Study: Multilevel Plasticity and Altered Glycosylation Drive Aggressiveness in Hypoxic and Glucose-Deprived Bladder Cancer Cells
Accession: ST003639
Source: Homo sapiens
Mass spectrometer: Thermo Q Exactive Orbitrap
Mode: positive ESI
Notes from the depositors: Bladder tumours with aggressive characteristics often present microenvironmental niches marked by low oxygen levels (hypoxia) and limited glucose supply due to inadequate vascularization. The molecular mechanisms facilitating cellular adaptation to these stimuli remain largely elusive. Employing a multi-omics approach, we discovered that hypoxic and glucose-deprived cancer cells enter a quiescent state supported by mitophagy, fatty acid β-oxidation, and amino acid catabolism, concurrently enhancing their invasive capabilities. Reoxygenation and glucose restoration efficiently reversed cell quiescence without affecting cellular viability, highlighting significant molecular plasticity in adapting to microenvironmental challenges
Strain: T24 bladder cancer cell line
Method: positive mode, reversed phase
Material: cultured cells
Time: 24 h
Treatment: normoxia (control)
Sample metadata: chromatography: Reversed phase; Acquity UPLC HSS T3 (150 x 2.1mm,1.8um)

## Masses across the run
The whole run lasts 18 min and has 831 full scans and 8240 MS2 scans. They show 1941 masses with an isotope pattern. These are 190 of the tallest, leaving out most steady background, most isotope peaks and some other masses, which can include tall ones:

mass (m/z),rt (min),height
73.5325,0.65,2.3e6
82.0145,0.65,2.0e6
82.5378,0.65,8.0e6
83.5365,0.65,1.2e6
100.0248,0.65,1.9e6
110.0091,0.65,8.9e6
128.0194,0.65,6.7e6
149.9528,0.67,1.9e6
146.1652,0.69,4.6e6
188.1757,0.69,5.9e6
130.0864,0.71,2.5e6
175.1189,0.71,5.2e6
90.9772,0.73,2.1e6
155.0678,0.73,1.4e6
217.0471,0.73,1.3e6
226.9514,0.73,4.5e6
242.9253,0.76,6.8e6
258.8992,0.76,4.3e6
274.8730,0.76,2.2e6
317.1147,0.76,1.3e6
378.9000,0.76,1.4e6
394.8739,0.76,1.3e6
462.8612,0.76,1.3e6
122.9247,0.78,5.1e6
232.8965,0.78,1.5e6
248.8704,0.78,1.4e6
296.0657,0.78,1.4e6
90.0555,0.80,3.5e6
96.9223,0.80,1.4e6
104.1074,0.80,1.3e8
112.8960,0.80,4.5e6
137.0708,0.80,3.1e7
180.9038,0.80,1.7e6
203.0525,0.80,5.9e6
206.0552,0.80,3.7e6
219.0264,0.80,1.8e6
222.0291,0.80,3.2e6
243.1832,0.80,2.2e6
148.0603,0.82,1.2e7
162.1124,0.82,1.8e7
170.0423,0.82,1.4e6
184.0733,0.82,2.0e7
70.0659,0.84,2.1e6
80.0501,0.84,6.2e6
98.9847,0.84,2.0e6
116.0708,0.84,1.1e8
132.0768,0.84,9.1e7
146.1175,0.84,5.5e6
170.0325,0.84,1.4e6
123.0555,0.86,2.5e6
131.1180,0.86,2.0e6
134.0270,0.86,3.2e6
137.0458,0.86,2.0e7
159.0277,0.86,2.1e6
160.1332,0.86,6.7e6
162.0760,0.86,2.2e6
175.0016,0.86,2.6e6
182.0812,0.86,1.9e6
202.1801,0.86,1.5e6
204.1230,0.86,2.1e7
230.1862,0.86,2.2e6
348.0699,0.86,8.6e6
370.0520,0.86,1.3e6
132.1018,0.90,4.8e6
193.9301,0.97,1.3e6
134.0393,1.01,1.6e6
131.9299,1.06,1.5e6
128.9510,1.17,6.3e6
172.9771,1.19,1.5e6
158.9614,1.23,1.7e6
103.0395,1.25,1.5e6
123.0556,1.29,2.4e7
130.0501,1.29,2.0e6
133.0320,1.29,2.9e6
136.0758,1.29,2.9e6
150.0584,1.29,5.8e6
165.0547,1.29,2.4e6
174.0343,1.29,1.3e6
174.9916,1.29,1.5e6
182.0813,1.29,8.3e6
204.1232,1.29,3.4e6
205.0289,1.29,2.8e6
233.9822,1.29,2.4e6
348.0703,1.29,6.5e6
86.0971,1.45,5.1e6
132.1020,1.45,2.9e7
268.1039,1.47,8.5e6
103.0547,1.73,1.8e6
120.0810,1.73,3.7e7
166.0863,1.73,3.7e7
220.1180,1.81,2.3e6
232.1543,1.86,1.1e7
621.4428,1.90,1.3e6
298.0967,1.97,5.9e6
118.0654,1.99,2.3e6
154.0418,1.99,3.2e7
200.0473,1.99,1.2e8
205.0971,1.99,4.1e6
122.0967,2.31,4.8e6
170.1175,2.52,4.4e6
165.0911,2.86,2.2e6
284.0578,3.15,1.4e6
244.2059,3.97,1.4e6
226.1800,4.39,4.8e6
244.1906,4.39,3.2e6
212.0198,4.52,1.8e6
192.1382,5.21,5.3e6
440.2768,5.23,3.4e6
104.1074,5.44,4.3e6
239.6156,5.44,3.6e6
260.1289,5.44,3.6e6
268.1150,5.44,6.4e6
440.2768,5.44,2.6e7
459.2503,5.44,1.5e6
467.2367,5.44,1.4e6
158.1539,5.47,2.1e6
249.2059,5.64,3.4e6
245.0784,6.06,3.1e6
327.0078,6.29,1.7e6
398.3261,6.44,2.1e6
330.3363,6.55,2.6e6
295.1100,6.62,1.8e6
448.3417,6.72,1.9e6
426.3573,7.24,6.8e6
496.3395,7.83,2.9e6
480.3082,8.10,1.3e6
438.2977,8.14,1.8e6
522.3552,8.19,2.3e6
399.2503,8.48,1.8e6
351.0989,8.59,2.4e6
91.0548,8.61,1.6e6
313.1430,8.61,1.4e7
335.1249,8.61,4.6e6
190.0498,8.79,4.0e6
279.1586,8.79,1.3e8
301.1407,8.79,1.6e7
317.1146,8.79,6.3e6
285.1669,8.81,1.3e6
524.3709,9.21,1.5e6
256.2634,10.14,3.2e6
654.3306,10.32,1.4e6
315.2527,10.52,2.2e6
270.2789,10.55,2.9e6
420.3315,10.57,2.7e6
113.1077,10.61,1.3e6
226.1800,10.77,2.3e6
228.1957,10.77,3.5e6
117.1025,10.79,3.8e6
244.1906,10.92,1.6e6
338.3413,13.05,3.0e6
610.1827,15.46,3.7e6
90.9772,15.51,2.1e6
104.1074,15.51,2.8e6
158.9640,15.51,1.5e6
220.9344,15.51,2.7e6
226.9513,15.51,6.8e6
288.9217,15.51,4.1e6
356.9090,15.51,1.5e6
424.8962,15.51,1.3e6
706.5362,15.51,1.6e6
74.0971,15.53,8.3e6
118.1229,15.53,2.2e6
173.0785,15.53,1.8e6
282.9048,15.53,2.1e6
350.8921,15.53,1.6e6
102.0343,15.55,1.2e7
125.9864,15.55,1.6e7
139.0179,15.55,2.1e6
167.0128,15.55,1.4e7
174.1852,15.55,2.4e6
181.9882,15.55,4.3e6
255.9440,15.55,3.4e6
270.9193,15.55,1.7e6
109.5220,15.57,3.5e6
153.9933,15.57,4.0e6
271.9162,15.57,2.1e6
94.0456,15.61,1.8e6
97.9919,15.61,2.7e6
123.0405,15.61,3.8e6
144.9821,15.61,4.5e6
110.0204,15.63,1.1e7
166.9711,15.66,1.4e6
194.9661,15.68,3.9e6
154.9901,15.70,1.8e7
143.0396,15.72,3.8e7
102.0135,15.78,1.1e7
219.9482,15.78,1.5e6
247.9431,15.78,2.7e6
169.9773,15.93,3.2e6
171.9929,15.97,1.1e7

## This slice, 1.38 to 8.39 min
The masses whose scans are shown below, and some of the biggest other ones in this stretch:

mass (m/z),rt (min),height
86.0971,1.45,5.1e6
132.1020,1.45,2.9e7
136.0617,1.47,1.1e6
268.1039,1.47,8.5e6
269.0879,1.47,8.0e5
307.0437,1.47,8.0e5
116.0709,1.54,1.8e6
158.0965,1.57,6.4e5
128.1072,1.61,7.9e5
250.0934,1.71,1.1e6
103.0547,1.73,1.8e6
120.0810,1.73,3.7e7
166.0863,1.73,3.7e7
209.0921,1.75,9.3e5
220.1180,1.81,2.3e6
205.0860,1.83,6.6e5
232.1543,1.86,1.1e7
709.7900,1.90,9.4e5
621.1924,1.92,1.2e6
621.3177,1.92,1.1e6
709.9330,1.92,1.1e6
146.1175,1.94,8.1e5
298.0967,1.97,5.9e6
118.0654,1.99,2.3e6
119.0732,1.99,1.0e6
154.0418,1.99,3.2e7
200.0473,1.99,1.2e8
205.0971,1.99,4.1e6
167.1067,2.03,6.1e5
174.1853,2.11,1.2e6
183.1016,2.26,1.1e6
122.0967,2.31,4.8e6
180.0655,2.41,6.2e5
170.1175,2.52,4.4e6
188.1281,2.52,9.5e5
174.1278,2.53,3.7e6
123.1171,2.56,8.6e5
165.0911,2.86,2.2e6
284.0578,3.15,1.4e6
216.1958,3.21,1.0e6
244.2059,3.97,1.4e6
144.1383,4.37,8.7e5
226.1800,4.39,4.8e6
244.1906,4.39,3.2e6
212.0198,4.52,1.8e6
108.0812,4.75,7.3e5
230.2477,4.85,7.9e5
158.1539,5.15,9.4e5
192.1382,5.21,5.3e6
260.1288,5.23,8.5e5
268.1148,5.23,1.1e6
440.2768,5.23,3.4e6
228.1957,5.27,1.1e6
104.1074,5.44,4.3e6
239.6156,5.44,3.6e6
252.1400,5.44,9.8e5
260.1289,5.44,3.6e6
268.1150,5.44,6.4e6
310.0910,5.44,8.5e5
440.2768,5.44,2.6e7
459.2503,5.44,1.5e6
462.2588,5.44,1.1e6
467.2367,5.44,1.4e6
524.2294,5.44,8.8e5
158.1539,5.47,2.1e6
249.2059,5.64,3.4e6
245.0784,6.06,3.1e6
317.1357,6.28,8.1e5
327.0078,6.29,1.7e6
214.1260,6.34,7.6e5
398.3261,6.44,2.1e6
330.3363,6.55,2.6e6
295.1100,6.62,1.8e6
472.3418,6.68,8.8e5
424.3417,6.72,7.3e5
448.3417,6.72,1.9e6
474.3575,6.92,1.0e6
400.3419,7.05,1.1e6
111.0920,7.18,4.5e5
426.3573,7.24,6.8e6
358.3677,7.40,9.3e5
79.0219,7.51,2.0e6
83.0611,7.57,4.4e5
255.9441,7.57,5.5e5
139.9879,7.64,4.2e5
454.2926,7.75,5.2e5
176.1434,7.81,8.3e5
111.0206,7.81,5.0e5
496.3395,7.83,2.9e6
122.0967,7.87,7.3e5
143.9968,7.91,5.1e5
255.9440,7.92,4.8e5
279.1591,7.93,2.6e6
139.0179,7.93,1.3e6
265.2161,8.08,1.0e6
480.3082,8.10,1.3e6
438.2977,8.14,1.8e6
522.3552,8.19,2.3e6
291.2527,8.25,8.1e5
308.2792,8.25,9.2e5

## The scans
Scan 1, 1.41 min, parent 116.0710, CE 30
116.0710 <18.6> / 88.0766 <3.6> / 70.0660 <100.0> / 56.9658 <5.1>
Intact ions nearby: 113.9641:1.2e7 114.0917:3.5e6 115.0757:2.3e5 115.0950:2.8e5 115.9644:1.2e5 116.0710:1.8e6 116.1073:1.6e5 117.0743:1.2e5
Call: C5H9NO2, seen as [M+H]+; assigned to Proline, O=C(O)C1CCCN1. Class: Carboxylic acids and derivatives.
Fragment ions: 70.0660 = C4H8N+ pyrrolinium (proline/pyrrolidine immonium); 116.0710 = precursor
Structure candidates for C5H9NO2 [M+H]+, most likely first: Proline, O=C(O)C1CCCN1 (91%); something else (9%)

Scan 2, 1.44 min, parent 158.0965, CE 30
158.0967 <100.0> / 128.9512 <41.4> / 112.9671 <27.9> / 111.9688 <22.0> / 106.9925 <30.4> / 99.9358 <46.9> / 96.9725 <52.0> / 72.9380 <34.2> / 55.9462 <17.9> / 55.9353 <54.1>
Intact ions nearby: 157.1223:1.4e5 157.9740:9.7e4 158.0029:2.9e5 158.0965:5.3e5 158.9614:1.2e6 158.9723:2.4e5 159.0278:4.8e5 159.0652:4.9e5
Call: Ion formula probably C11H12N+. Possibly formed in the source. Much of the strong signal is not assigned to this ion. The spectrum may be mixed.

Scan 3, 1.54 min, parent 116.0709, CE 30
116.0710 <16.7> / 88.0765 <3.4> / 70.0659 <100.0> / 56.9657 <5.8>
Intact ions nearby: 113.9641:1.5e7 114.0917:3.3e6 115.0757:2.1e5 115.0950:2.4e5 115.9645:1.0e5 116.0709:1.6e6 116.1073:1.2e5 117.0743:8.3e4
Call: Ion formula C5H10NO2+; adduct and structure open. Class: Carboxylic acids and derivatives.
Fragment ions: 70.0659 = C4H8N+ (loss of CH2O2); 116.0710 = precursor
Structure candidates for C5H9NO2 [M+H]+, most likely first: Proline, O=C(O)C1CCCN1 (34%); something else (66%)

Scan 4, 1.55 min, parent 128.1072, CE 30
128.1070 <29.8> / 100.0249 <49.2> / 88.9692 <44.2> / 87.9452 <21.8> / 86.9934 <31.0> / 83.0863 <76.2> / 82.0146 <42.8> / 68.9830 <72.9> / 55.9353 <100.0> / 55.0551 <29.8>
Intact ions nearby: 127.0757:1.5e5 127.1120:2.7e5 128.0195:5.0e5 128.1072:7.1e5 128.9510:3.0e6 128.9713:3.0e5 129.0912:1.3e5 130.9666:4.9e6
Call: Ion formula probably C7H14NO+. This spectrum alone may not be enough to confirm it. Much of the strong signal is not assigned to this ion. The spectrum may be mixed.

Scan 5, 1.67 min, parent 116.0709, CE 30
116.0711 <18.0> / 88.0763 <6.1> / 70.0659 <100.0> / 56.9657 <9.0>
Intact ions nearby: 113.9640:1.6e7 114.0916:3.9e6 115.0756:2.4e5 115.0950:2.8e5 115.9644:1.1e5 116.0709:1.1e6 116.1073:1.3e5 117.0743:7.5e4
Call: C5H9NO2, seen as [M+H]+; assigned to Proline, O=C(O)C1CCCN1.
Fragment ions: 70.0659 = C4H8N+ pyrrolinium (proline/pyrrolidine immonium); 88.0763 = C4H10NO+ (loss of CO); 116.0711 = precursor
Structure candidates for C5H9NO2 [M+H]+, most likely first: Proline, O=C(O)C1CCCN1 (91%); something else (9%)

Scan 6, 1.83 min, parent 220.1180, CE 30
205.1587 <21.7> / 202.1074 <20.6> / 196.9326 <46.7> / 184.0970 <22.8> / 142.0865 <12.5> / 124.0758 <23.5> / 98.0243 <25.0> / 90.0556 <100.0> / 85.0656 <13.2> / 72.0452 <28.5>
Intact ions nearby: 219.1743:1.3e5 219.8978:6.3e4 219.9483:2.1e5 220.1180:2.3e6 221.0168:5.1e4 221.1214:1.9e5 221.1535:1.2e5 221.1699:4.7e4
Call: Likely formula C9H17NO5 ([M+H]+, ion C9H18NO5+).
Fragment ions: 72.0452 = C3H6NO+; 85.0656 = C5H9O+; 90.0556 = C3H8NO2+; 98.0243 = C4H4NO2+; 124.0758 = C7H10NO+; 142.0865 = C7H12NO2+ (loss of C2H6O3); 184.0970 = C9H14NO3+ (loss of 2 H2O); 202.1074 = C9H16NO4+ (loss of H2O)
Structure candidates for C9H17NO5 [M+H]+, most likely first: pantothenic acid, CC(C)(CO)C(O)C(=O)NCCC(=O)O (12%); something else (88%)

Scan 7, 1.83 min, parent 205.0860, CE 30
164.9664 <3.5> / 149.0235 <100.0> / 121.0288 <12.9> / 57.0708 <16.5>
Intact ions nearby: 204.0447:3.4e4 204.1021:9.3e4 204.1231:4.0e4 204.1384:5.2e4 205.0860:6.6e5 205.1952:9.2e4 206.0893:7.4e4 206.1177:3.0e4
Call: Ion formula C12H13O3+; adduct and structure open.
Fragment ions: 57.0708 = C4H9+; 121.0288 = C7H5O2+ (loss of C5H8O); 149.0235 = C8H5O3+ (loss of C4H8)
Structure candidates for C12H14O4 [M+H-H2O]+, most likely first: Diethyl phthalate, CCOC(=O)c1ccccc1C(=O)OCC (27%); Monobutyl phthalate, CCCCOC(=O)c1ccccc1C(=O)O (5%); something else (68%)

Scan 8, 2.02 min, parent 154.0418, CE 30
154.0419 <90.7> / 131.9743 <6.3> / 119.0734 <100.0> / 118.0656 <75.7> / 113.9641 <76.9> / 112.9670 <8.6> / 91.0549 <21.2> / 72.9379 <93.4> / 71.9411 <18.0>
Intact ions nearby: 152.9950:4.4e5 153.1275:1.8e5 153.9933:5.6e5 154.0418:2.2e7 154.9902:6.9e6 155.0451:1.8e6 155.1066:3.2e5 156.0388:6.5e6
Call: Ion formula C8H9ClN+; adduct and structure open. Possibly formed in the source.
Fragment ions: 91.0549 = C7H7+ (loss of CH2ClN); 118.0656 = C8H8N+ (loss of HCl); 119.0734 = C8H9N+•; 154.0419 = precursor

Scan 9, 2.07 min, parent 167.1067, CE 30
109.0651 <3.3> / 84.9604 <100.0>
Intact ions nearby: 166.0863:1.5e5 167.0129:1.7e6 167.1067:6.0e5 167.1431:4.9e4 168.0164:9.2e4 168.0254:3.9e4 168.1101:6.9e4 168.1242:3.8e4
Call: Ion formula probably C10H15O2+. This spectrum alone may not be enough to confirm it. Much of the strong signal is not assigned to this ion. The spectrum may be mixed.

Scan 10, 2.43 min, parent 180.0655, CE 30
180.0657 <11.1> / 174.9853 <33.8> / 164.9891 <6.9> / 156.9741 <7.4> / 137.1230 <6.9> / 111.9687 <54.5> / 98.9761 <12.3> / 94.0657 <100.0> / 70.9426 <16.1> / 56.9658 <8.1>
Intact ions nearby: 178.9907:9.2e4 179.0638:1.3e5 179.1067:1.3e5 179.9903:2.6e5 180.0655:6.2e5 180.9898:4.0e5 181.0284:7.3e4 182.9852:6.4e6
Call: Likely 4-Acetamidobenzoic acid, CC(=O)Nc1ccc(C(=O)O)cc1 (C9H9NO3, [M+H]+). Much of the strong signal is not assigned to this ion.

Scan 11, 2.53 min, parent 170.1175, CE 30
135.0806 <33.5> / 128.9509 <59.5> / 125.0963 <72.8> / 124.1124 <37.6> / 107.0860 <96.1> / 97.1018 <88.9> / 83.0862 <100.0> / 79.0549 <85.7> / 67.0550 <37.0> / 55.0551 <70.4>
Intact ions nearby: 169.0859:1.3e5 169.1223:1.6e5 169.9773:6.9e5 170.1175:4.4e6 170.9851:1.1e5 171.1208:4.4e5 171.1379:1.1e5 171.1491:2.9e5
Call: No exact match. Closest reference: Azelaic acid, O=C(O)CCCCCCCC(=O)O ([M+H-H2O]+ 171.1016), shifted by -0.9840 (+HN -O). (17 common, 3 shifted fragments) Ion formula C9H16NO2+. Treat the relationship as a lead only.
Fragment ions: 55.0551 = C4H7+; 67.0550 = C5H7+; 79.0549 = C6H7+ (loss of C3H9NO2); 83.0862 = C6H11+ (loss of C3H5NO2); 97.1018 = C7H13+ (loss of C2H3NO2); 107.0860 = C8H11+ (loss of CH5NO2); 124.1124 = C8H14N+ (loss of CH2O2); 125.0963 = C8H13O+ (loss of CH3NO); 135.0806 = C9H11O+ (loss of H2O + NH3)

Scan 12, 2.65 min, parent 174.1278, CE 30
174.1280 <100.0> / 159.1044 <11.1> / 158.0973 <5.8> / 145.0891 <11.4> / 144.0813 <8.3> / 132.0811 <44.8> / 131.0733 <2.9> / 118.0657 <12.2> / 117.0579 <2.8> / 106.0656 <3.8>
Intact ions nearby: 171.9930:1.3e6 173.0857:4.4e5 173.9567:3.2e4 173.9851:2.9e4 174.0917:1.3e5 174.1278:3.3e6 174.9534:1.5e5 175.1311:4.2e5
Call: Likely 2,2,4-Trimethyl-1,2-dihydroquinoline, CC1=CC(C)(C)Nc2ccccc21 (C12H15N, [M+H]+).
Fragment ions: 106.0656 = C7H8N+ (loss of C5H8); 118.0657 = C8H8N+ (loss of C4H8); 132.0811 = C9H10N+ (loss of C3H6); 144.0813 = C10H10N+ (loss of C2H6); 145.0891 = C10H11N+•; 158.0973 = C11H12N+ (loss of CH4); 159.1044 = C11H13N+•; 174.1280 = precursor
Structure candidates for C12H15N [M+H]+, most likely first: 2,2,4-Trimethyl-1,2-dihydroquinoline, CC1=CC(C)(C)Nc2ccccc21 (88%); something else (12%)

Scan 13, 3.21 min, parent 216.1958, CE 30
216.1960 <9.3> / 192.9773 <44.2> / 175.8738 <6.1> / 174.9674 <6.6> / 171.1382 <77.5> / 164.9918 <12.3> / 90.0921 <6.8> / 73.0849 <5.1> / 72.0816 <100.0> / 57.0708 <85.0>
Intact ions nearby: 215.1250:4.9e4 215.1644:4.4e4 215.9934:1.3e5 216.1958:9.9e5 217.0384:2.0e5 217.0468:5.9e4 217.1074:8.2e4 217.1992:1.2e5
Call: Likely formula C12H25NO2 ([M+H]+, ion C12H26NO2+).
Fragment ions: 57.0708 = C4H9+; 72.0816 = C4H10N+; 90.0921 = C4H12NO+; 171.1382 = C10H19O2+ (loss of C2H7N); 216.1960 = precursor

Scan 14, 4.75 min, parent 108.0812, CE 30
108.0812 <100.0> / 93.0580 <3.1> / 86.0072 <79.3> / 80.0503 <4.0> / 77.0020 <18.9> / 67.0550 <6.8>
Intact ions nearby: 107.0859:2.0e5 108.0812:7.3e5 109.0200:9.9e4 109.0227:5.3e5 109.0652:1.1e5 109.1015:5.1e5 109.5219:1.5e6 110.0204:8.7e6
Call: Ion formula probably C7H10N+. This spectrum alone may not be enough to confirm it.

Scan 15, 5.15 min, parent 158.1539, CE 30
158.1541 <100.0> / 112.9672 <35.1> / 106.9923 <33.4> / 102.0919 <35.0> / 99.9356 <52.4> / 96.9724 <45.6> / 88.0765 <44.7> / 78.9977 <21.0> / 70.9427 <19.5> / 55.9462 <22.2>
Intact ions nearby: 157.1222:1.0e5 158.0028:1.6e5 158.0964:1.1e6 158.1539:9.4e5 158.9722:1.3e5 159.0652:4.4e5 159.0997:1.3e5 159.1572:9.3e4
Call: Likely formula C9H19NO ([M+H]+, ion C9H20NO+). The spectrum may be mixed.

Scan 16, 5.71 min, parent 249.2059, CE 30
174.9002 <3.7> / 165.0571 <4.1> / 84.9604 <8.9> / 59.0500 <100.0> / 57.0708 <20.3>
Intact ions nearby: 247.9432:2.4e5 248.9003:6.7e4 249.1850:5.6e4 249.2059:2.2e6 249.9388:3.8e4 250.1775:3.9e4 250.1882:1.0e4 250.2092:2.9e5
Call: Ion formula C13H29O4+; adduct and structure open. Class: Organooxygen compounds.
Fragment ions: 57.0708 = C4H9+; 59.0500 = C3H7O+

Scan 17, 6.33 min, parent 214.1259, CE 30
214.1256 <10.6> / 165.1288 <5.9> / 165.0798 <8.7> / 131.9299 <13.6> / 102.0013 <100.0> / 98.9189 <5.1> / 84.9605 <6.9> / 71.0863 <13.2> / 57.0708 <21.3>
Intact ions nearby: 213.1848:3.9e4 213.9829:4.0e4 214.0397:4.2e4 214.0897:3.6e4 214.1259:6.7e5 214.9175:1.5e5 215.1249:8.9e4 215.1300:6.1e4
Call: C11H19NOS, seen as [M+H]+; assigned to Octhilinone, CCCCCCCCn1sccc1=O.
Fragment ions: 57.0708 = C4H9+; 71.0863 = C5H11+; 102.0013 = C3H4NOS+; 165.1288 = C11H17O+ (loss of H3NS); 214.1256 = precursor
Structure candidates for C11H19NOS [M+H]+, most likely first: Octhilinone, CCCCCCCCn1sccc1=O (94%); something else (6%)

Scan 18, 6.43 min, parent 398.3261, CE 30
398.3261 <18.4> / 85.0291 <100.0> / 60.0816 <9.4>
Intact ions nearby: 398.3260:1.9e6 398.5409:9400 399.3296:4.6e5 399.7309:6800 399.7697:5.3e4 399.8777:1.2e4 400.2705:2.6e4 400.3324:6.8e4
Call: Ion formula C23H44NO4+; adduct and structure open. Class: Fatty Acyls.
Fragment ions: 60.0816 = C3H10N+; 85.0291 = C4H5O2+; 398.3261 = precursor

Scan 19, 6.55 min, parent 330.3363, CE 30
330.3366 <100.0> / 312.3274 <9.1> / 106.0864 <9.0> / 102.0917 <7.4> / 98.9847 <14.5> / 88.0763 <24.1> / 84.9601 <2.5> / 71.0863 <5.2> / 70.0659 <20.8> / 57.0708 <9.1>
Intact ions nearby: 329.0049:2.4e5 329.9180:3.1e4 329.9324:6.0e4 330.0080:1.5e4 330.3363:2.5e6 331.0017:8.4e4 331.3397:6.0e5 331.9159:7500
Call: Ion formula C20H44NO2+; adduct and structure open.
Fragment ions: 57.0708 = C4H9+; 71.0863 = C5H11+; 312.3274 = C20H42NO+ (loss of H2O); 330.3366 = precursor

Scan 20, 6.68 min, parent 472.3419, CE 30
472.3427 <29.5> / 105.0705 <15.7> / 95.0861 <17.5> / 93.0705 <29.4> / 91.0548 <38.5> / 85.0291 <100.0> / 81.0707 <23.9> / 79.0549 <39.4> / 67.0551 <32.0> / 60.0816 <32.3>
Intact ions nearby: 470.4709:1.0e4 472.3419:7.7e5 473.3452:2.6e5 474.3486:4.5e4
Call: [M]+ of C29H46NO4. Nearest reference: CAR 22:6; the fit is partial. Compound class: acylcarnitine.
Fragment ions: 79.0549 = C6H7+; 81.0707 = C6H9+; 85.0291 = C4H5O2+; 91.0548 = C7H7+; 93.0705 = C7H9+; 95.0861 = C7H11+; 472.3427 = precursor

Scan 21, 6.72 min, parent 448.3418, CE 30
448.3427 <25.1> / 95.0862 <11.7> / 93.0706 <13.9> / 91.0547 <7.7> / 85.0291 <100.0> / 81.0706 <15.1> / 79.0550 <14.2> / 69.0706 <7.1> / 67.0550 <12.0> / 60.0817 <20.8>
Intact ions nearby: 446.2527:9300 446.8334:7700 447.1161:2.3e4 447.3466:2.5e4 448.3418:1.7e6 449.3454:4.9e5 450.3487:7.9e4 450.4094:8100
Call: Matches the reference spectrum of CAR 20:4: C27H45NO4, ion [M+H]+. Compound class: acylcarnitine.
Fragment ions: 60.0817 = C3H10N+; 67.0550 = C5H7+; 69.0706 = C5H9+; 79.0550 = C6H7+; 81.0706 = C6H9+; 85.0291 = C4H5O2+; 91.0547 = C7H7+; 93.0706 = C7H9+; 95.0862 = C7H11+; 448.3427 = precursor

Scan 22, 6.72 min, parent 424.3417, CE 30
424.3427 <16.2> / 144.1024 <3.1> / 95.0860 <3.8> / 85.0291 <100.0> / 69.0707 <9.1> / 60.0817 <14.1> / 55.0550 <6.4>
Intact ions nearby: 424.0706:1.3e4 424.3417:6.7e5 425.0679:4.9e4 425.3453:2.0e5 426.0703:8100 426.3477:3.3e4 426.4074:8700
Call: Ion formula C25H46NO4+; adduct and structure open. Class: Fatty Acyls.
Fragment ions: 55.0550 = C4H7+; 60.0817 = C3H10N+; 69.0707 = C5H9+; 85.0291 = C4H5O2+; 424.3427 = precursor

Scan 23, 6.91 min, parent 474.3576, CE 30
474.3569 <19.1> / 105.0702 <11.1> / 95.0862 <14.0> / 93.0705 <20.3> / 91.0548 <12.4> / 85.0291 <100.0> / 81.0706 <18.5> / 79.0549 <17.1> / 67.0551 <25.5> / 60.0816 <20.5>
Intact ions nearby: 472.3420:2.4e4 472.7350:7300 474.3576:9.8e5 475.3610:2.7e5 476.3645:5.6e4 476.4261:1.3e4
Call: Ion formula C29H48NO4+; adduct and structure open. Class: Fatty Acyls.
Fragment ions: 60.0816 = C3H10N+; 67.0551 = C5H7+; 79.0549 = C6H7+; 81.0706 = C6H9+; 85.0291 = C4H5O2+; 91.0548 = C7H7+; 93.0705 = C7H9+; 95.0862 = C7H11+; 105.0702 = C8H9+; 474.3569 = precursor

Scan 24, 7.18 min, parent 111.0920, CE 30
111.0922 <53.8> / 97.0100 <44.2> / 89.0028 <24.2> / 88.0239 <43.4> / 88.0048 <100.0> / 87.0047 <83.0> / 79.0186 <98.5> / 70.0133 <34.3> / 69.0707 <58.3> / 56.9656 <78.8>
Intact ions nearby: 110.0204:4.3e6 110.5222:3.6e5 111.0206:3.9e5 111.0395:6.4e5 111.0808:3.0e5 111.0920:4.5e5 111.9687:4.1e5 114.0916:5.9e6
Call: Ion formula probably C6H11N2+. Much of the strong signal is not assigned to this ion. The spectrum may be mixed.

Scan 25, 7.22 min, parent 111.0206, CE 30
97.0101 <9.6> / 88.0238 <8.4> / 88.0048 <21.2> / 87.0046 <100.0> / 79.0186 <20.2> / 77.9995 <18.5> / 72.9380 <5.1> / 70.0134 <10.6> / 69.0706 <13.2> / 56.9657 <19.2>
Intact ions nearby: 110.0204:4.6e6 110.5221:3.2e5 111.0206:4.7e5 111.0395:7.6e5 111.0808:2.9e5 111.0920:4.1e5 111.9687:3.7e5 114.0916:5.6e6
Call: Ion formula C4H8KO+; adduct and structure open. This ion alone may not settle the call. Much of the strong signal is not assigned to this ion. The spectrum may be mixed.

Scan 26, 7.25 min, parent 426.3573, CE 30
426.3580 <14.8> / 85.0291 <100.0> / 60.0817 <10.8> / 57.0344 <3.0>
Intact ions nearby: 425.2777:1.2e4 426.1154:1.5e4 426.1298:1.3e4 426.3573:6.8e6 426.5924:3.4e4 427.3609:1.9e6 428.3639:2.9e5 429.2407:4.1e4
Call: Ion formula C25H48NO4+; adduct and structure open.
Fragment ions: 60.0817 = C3H10N+; 85.0291 = C4H5O2+; 426.3580 = precursor

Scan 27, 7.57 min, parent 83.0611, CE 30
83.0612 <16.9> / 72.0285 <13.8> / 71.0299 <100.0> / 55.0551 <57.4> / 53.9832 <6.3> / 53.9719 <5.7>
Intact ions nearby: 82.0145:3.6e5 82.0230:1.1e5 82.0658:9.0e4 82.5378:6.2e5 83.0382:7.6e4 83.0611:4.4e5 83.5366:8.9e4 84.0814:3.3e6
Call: Ion formula probably C4H7N2+. The spectrum may be mixed.

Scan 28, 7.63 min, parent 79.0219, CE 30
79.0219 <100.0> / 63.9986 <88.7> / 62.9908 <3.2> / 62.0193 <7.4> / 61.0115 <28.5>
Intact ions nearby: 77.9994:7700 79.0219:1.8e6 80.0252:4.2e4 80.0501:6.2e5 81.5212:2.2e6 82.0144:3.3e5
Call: Ion formula probably C2H7OS+.
Fragment ions: 61.0115 = C2H5S+ (loss of H2O); 79.0219 = precursor
Structure candidates for C2H6OS [M+H]+, most likely first: Dimethyl sulfoxide, C[S+](C)[O-] (41%); 2-Mercaptoethanol, OCCS (4%); something else (55%)

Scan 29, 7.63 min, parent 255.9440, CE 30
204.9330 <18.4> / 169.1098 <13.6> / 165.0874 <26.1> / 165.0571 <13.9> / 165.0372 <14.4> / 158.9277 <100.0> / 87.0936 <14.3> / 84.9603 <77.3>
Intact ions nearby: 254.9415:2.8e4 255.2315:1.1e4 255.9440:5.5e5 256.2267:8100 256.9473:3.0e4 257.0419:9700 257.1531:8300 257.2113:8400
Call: Likely inorganic or metal-containing ion.

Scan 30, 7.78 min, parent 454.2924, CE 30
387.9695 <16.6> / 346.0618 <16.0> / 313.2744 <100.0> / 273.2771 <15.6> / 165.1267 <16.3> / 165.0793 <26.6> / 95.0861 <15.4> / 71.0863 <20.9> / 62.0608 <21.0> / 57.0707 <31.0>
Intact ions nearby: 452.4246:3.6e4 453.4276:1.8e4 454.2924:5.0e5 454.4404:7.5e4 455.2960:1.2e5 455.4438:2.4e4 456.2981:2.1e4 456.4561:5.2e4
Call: Lipid: LPE 16:0 (C21H44NO7P, [M+H]+).
Fragment ions: 57.0707 = C4H9+; 62.0608 = C2H8NO+; 71.0863 = C5H11+; 95.0861 = C7H11+; 165.0793 = C9H11NO2+•; 313.2744 = C19H37O3+

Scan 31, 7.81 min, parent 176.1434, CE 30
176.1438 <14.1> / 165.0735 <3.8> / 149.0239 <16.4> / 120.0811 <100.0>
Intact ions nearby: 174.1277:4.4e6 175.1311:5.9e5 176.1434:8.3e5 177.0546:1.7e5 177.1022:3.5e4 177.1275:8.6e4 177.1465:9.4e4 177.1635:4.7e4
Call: Ion formula C12H18N+; adduct and structure open.
Fragment ions: 120.0811 = C8H10N+ (loss of C4H8); 176.1438 = precursor

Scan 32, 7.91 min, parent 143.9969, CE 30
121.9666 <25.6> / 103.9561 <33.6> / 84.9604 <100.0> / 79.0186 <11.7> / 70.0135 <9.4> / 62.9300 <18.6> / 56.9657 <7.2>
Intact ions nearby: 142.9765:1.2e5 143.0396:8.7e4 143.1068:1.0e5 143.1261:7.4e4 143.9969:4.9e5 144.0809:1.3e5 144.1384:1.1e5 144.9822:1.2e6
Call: Likely inorganic or metal-containing ion.

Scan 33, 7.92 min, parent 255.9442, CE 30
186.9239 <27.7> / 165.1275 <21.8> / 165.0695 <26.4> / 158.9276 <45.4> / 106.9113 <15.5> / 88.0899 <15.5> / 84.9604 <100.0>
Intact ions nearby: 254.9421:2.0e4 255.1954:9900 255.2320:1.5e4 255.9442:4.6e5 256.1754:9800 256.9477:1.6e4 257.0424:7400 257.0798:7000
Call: Likely inorganic or metal-containing ion.

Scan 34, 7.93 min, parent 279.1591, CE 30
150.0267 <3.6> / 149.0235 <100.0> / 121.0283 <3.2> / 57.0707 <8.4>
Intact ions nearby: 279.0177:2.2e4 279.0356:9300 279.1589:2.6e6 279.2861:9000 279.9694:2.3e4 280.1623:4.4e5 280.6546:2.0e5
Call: Tentatively Dibutyl phthalate, CCCCOC(=O)c1ccccc1C(=O)OCCCC or a related isomer (C16H22O4, [M+H]+). Class: Benzene and substituted derivatives.
Fragment ions: 57.0707 = C4H9+; 149.0235 = C8H5O3+

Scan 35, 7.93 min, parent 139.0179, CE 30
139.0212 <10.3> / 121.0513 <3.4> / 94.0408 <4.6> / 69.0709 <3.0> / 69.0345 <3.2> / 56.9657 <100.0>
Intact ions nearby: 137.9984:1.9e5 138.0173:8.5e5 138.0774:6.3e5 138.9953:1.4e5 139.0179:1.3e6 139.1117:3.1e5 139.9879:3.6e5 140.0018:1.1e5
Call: Likely calcium adduct ion: CaC4H7N2O+.

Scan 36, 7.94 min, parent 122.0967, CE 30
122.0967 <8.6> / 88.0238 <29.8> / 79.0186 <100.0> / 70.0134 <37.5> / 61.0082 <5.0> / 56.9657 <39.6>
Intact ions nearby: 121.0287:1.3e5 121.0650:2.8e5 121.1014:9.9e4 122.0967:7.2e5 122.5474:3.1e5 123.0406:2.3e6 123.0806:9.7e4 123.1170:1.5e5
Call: Ion formula probably C8H12N+. This spectrum alone may not be enough to confirm it. Much of the strong signal is not assigned to this ion.

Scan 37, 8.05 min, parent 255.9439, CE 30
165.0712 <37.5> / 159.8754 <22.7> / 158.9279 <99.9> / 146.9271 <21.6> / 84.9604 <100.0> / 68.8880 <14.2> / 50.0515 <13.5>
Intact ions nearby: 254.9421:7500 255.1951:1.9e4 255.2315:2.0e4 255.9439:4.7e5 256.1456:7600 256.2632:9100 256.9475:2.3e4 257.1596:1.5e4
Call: Likely inorganic or metal-containing ion.

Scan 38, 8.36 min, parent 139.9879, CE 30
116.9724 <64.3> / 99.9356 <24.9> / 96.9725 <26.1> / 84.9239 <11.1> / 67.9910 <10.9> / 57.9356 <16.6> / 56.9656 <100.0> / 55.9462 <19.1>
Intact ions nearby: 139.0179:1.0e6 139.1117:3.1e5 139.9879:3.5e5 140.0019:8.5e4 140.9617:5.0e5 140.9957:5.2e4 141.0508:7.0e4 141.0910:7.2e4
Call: Likely inorganic or metal-containing ion.

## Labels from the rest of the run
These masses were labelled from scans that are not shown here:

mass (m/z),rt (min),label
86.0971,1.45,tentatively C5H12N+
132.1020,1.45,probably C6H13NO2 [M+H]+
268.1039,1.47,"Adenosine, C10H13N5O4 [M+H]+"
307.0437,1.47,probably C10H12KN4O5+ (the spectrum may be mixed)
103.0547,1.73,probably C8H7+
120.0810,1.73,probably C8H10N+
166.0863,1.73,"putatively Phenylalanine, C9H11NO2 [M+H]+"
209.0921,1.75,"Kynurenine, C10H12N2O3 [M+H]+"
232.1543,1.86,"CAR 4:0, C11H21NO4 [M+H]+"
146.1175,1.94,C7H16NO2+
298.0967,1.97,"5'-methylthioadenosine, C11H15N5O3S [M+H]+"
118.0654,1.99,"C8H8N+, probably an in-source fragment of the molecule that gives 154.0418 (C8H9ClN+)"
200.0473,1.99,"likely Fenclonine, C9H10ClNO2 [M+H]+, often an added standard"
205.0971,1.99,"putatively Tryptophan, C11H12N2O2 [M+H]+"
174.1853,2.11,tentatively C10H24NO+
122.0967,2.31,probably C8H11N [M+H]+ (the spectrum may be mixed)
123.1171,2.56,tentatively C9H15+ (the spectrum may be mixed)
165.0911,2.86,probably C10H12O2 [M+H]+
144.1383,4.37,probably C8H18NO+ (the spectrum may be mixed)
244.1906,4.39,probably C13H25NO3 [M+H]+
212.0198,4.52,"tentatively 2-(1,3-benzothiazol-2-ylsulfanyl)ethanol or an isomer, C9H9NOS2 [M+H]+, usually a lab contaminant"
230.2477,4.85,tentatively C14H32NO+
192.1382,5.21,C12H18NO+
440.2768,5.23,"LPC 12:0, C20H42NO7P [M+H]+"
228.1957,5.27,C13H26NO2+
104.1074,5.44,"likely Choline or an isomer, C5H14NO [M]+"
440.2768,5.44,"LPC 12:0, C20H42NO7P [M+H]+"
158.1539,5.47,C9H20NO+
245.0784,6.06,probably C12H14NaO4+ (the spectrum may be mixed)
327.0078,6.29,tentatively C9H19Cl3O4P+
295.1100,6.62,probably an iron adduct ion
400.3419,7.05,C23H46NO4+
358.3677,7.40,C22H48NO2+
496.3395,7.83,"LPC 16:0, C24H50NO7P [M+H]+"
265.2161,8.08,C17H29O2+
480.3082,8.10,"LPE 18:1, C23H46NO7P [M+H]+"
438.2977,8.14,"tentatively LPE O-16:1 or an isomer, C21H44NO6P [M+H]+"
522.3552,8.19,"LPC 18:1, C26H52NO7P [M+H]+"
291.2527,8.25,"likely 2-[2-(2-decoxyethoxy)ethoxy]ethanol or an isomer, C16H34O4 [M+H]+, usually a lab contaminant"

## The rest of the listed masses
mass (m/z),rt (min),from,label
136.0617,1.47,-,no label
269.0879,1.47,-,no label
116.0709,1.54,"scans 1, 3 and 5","Proline, C5H9NO2 [M+H]+"
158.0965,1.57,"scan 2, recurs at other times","tentatively C11H12N+ (the spectrum may be mixed) (perhaps background, or a peak's tail)"
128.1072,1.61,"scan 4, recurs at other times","tentatively C7H14NO+ (the spectrum may be mixed) (perhaps background, or a peak's tail)"
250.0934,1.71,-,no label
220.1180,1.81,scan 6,probably C9H17NO5 [M+H]+
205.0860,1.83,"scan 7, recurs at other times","C12H13O3+ (perhaps background, or a peak's tail)"
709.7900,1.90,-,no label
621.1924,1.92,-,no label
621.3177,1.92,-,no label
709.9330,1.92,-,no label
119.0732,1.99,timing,probably an in-source fragment of the molecule that gives 154.0418 (C8H9ClN+)
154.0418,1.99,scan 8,probably C8H9ClN+
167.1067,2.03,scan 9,tentatively C10H15O2+ (the spectrum may be mixed)
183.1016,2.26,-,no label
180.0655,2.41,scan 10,"likely 4-Acetamidobenzoic acid, C9H9NO3 [M+H]+ (the spectrum may be mixed)"
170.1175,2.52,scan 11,C9H16NO2+
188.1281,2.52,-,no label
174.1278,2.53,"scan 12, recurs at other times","likely 2,2,4-Trimethyl-1,2-dihydroquinoline, C12H15N [M+H]+, usually a lab contaminant (perhaps background, or a peak's tail)"
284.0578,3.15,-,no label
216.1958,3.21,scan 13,probably C12H25NO2 [M+H]+
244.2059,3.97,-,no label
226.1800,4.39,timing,probably [M+H-H2O]+ of the molecule that gives 244.1906 (C13H25NO3)
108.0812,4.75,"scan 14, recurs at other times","tentatively C7H10N+ (perhaps background, or a peak's tail)"
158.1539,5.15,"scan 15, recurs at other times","probably C9H19NO [M+H]+ (the spectrum may be mixed) (perhaps background, or a peak's tail)"
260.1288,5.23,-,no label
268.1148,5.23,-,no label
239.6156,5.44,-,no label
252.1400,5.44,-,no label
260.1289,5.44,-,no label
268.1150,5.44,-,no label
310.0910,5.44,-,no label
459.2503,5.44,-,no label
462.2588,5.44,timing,probably [M+Na]+ of the molecule that gives 440.2768 (LPC 12:0)
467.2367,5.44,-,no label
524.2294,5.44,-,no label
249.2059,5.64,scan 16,C13H29O4+
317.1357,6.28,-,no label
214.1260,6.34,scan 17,"Octhilinone, C11H19NOS [M+H]+, usually a lab contaminant"
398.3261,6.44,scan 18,C23H44NO4+
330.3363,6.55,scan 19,C20H44NO2+
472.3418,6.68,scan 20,"tentatively CAR 22:6 or an isomer, C29H46NO4 [M]+"
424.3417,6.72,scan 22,C25H46NO4+
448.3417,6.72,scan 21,"putatively CAR 20:4, C27H45NO4 [M+H]+"
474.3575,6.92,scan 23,C29H48NO4+
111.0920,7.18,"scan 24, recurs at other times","tentatively C6H11N2+ (the spectrum may be mixed) (perhaps background, or a peak's tail)"
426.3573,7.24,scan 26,C25H48NO4+
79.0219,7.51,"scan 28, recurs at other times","tentatively C2H7OS+ (perhaps background, or a peak's tail)"
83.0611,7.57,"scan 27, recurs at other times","tentatively C4H7N2+ (the spectrum may be mixed) (perhaps background, or a peak's tail)"
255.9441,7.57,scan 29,probably an inorganic or metal-containing ion
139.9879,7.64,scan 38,probably an inorganic or metal-containing ion
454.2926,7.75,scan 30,"LPE 16:0, C21H44NO7P [M+H]+"
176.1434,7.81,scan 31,C12H18N+
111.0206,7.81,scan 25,probably C4H8KO+ (the spectrum may be mixed)
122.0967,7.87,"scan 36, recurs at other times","tentatively C8H12N+ (the spectrum may be mixed) (perhaps background, or a peak's tail)"
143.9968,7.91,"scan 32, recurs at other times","probably an inorganic or metal-containing ion (perhaps background, or a peak's tail)"
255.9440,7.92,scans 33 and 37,probably an inorganic or metal-containing ion
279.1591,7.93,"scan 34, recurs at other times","tentatively Dibutyl phthalate or an isomer, C16H22O4 [M+H]+, usually a lab contaminant (perhaps background, or a peak's tail)"
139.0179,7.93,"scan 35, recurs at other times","probably a calcium adduct ion (perhaps background, or a peak's tail)"
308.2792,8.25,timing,"probably [M+NH4]+ of the molecule that gives 291.2527 (likely 2-[2-(2-decoxyethoxy)ethoxy]ethanol or an isomer), usually a lab contaminant"

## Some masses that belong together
- At 4.39 min, 2 masses probably come from one molecule, C13H25NO3: 244.1906 [M+H]+ and 226.1800 [M+H-H2O]+.
- At 5.44 min, 2 masses probably come from one molecule, LPC 12:0 (C20H42NO7P): 440.2768 [M+H]+ and 462.2588 [M+Na]+.
- At 8.25 min, 2 masses probably come from one molecule, likely 2-[2-(2-decoxyethoxy)ethoxy]ethanol or an isomer (C16H34O4), usually a lab contaminant: 291.2527 [M+H]+ and 308.2792 [M+NH4]+.